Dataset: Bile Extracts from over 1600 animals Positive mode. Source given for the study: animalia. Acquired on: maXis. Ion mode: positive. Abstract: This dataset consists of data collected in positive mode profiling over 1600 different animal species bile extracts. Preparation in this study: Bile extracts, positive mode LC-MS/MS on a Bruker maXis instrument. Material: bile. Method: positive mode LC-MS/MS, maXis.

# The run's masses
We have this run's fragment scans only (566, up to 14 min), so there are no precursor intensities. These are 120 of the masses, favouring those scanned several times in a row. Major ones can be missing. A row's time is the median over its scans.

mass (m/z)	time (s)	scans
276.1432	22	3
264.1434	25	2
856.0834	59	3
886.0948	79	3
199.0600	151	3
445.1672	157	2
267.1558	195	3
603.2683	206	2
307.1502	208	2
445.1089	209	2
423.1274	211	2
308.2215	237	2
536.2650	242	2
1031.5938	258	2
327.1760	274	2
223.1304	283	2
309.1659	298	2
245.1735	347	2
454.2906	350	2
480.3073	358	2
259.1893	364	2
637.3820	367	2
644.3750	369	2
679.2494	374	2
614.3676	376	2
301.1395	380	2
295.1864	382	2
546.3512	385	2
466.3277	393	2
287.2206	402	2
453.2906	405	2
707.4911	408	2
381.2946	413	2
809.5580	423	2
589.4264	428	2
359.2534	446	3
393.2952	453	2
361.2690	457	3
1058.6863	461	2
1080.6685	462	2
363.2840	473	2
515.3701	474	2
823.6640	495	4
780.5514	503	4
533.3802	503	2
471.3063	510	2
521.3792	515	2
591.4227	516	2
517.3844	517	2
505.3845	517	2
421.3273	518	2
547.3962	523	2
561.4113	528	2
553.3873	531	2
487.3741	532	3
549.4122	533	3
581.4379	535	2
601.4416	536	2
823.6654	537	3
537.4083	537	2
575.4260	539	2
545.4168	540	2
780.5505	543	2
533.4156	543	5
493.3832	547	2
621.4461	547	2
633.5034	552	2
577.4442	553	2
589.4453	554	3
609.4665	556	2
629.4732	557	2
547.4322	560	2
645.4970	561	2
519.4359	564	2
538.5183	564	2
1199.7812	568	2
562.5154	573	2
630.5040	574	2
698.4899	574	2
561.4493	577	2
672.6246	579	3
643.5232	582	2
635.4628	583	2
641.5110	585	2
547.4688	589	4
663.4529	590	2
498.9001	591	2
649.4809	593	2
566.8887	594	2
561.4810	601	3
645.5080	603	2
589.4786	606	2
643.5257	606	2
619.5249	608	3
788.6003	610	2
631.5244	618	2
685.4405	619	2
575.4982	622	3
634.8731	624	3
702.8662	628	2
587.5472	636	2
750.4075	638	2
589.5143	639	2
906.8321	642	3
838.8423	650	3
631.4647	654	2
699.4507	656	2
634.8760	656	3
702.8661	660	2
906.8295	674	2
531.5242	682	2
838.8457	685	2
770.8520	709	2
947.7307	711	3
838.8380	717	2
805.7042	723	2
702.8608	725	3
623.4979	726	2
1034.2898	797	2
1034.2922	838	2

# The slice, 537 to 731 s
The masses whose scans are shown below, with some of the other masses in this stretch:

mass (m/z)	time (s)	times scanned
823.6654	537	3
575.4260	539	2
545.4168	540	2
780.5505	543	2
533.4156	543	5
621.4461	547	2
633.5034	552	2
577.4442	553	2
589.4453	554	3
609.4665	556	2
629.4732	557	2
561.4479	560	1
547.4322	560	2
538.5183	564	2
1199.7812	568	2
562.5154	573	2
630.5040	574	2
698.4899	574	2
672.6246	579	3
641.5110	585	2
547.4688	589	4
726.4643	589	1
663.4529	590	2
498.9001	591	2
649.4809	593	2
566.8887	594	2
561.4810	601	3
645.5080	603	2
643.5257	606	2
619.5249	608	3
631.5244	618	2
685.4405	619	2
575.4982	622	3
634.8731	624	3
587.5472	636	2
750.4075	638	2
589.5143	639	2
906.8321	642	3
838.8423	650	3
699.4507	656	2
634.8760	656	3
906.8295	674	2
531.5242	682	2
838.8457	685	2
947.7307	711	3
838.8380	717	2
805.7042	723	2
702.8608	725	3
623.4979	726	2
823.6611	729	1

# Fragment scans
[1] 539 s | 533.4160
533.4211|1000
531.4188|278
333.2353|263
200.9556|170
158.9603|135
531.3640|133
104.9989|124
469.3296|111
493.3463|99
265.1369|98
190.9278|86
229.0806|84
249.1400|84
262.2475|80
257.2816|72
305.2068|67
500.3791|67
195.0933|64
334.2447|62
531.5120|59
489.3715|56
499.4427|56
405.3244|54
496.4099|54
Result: Tentative composition C31H58NaO5+. A better scan would help confirm this.

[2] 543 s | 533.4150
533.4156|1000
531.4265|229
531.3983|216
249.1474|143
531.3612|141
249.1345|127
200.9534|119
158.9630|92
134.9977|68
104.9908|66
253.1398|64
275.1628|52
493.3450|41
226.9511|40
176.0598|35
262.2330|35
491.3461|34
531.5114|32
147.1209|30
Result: Tentative composition C31H58NaO5+. A better scan would help confirm this.

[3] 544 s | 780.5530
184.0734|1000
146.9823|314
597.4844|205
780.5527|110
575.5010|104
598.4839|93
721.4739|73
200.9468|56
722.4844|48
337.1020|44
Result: Tentative composition C42H80NNaO8P+. Likely class: Glycerophospholipids.
Peak assignments:
- 721.4739: C39H71NaO8P+ (loss of C3H9N)
- 780.5527: precursor

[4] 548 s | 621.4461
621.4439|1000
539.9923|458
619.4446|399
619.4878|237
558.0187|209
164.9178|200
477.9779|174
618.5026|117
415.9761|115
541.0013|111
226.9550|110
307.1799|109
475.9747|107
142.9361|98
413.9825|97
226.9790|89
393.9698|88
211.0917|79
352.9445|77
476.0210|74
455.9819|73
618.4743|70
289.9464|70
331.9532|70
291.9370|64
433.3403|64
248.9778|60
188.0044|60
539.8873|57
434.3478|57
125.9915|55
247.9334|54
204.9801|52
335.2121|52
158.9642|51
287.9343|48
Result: Tentative composition C38H62NaO5+. Another ion of the same compound would help confirm this. Much of the strong signal is not assigned to this ion.

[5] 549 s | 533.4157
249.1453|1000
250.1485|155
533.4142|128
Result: Likely formula C31H58O5 ([M+Na]+, ion C31H58NaO5+).
Peak assignments:
- 249.1453: C13H22NaO3+
- 533.4142: precursor

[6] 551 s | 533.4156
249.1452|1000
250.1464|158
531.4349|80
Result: Tentative formulas, best first: C28H57N2O7+, score 0.10.

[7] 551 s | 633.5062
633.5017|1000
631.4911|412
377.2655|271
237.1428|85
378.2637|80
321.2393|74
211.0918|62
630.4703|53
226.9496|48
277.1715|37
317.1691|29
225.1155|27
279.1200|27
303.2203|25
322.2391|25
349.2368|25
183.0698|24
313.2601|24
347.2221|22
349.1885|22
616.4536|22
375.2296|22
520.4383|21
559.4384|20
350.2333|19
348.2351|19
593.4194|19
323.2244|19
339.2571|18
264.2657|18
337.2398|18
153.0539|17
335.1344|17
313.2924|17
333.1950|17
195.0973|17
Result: Composition C37H70NaO6+; not identified further. A better scan would help confirm this.

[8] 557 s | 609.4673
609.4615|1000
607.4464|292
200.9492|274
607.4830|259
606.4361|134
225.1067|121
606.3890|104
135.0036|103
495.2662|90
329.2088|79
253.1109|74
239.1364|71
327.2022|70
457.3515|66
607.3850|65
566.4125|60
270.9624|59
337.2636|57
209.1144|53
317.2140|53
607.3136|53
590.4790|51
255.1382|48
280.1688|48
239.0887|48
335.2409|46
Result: Tentative composition C38H66KO3+. Another ion of the same compound would help confirm this.

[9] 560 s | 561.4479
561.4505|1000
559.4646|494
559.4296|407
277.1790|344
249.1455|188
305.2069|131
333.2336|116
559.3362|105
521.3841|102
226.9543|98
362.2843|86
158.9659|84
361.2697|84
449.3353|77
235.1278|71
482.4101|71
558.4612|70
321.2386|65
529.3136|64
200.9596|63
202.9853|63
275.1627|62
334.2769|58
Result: Tentative composition C33H62NaO5+. A better scan would help confirm this.

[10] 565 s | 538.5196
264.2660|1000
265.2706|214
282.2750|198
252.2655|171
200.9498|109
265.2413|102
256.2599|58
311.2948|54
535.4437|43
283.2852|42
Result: [M+H]+ of Cer 18:1;O2/16:0, C34H67NO3 (rule-based lipid annotation).
Peak assignments:
- 252.2655: C17H34N+
- 264.2660: C18H34N+
- 311.2948: C20H39O2+

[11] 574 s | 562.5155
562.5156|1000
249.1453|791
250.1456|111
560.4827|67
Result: Tentative composition C36H68NO3+. A better scan would help confirm this.

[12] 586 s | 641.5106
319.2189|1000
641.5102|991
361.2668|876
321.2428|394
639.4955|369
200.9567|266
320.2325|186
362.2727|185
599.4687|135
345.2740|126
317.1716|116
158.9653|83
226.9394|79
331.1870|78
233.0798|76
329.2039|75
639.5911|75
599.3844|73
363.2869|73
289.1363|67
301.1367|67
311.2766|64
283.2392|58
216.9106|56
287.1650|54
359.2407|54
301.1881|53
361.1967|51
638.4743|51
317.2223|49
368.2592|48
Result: Tentative formulas, best first: C36H69N2O7+, score 0.12.

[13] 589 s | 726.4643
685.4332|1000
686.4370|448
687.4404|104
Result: Tentative composition C32H74NO12P2+. Another ion of the same compound would help confirm this.

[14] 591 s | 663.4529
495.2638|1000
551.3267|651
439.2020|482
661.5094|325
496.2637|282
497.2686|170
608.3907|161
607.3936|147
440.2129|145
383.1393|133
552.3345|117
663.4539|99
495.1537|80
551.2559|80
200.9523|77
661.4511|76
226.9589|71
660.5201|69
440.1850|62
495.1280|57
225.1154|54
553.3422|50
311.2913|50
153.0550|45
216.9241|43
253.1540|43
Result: Likely Tris(2,4-di-tert-butylphenyl)phosphate, CC(C)(C)c1ccc(OP(=O)(Oc2ccc(C(C)(C)C)cc2C(C)(C)C)Oc2ccc(C(C)(C)C)cc2C(C)(C)C)c(C(C)(C)C)c1 (C42H63O4P, [M+H]+). Likely class: Organic phosphoric acids and derivatives.
Ranked candidates for C42H63O4P [M+H]+:
- Tris(2,4-di-tert-butylphenyl)phosphate, CC(C)(C)c1ccc(OP(=O)(Oc2ccc(C(C)(C)C)cc2C(C)(C)C)Oc2ccc(C(C)(C)C)cc2C(C)(C)C)c(C(C)(C)C)c1: 0.79
- none of these: 0.21
Peak assignments:
- 253.1540: C11H26O4P+
- 383.1393: C22H24O4P+
- 439.2020: C26H32O4P+
- 495.2638: C30H40O4P+
- 551.3267: C34H48O4P+
- 553.3422: C34H50O4P+
- 607.3936: C38H56O4P+ (loss of C4H8)
- 663.4539: precursor

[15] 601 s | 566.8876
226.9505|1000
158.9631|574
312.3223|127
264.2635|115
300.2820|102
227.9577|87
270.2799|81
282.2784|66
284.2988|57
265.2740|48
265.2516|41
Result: Reads as salt cluster ion. A better scan would help confirm this.

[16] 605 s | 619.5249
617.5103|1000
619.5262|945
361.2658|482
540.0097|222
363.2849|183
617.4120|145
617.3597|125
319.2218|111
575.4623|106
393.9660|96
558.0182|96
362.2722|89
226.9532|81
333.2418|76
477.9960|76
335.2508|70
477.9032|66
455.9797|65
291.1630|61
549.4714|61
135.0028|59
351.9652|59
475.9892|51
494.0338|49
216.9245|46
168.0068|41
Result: Tentative formulas, best first: C34H71N2O7+, score 0.11.

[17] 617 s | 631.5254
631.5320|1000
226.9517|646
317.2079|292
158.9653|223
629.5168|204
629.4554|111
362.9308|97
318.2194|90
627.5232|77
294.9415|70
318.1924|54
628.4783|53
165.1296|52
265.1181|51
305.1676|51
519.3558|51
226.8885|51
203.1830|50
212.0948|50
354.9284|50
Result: Reads as inorganic or metal-containing ion. A better scan would help confirm this.

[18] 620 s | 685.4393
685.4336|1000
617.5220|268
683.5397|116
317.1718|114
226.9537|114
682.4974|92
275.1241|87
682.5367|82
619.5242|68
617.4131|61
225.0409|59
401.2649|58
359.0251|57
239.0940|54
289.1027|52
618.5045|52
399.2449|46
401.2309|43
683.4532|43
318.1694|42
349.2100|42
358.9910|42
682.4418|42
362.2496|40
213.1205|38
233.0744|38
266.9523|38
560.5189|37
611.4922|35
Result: Reads as siloxane background ion. A better scan would help confirm this.

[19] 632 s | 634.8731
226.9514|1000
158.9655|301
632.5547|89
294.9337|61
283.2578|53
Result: Reads as salt cluster ion.

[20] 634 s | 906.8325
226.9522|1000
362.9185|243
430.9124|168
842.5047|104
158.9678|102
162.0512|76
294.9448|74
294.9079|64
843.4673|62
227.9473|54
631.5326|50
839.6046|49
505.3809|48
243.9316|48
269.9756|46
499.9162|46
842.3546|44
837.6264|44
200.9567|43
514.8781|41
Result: Probably not a sample metabolite as such: salt cluster ion, C13H13O26Na14+. A better scan would help confirm this.

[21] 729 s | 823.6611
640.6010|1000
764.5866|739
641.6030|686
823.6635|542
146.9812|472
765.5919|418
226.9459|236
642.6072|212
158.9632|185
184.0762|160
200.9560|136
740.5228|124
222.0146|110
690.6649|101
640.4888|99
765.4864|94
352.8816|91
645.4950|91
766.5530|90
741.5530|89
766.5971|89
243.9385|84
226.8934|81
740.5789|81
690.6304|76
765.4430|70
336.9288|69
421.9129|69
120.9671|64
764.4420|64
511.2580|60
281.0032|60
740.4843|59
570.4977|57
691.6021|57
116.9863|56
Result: Likely formula C46H93N2O6P ([M+Na]+, ion C46H93N2NaO6P+). Likely class: Sphingolipids.
Peak assignments:
- 120.9671: C2H2O4P+
- 146.9812: C2H5NaO4P+
- 184.0762: C12H10NO+
- 764.5866: C43H84NNaO6P+ (loss of C3H9N)
- 765.5919: C42H83N2NaO6P+ (loss of C4H10)
- 823.6635: precursor

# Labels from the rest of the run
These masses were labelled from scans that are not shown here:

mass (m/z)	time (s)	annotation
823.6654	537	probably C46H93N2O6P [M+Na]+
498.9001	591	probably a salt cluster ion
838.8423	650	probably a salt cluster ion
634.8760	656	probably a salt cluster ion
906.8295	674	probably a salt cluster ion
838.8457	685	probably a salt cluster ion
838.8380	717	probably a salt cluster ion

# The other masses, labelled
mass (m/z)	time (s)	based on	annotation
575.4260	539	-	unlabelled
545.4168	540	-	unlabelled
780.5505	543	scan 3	tentatively C42H80NNaO8P+
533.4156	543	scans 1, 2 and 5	probably C31H58O5 [M+Na]+
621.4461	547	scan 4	tentatively C38H62NaO5+ (the spectrum may be mixed)
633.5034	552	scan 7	probably C37H70NaO6+
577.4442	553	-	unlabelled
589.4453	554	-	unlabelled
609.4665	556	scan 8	tentatively C38H66KO3+
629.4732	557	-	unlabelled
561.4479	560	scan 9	tentatively C33H62NaO5+
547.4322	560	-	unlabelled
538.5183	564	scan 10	Cer 18:1;O2/16:0, C34H67NO3 [M+H]+
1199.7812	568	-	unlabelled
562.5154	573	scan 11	tentatively C36H68NO3+
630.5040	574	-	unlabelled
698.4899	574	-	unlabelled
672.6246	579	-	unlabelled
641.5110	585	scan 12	unlabelled
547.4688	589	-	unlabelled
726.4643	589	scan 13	tentatively C32H74NO12P2+
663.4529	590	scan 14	likely Tris(2,4-di-tert-butylphenyl)phosphate, C42H63O4P [M+H]+, usually a lab contaminant
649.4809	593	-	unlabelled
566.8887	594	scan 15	probably a salt cluster ion
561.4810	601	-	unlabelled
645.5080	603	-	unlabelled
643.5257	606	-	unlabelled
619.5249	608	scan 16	unlabelled
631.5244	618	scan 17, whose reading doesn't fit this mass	unlabelled
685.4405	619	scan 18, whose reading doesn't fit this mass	unlabelled
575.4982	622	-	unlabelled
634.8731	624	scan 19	probably a salt cluster ion
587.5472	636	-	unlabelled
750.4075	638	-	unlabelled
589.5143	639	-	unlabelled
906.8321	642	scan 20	probably a salt cluster ion
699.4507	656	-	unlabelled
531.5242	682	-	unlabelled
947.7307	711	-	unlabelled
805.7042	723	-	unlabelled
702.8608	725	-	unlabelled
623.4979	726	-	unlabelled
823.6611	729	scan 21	probably C46H93N2O6P [M+Na]+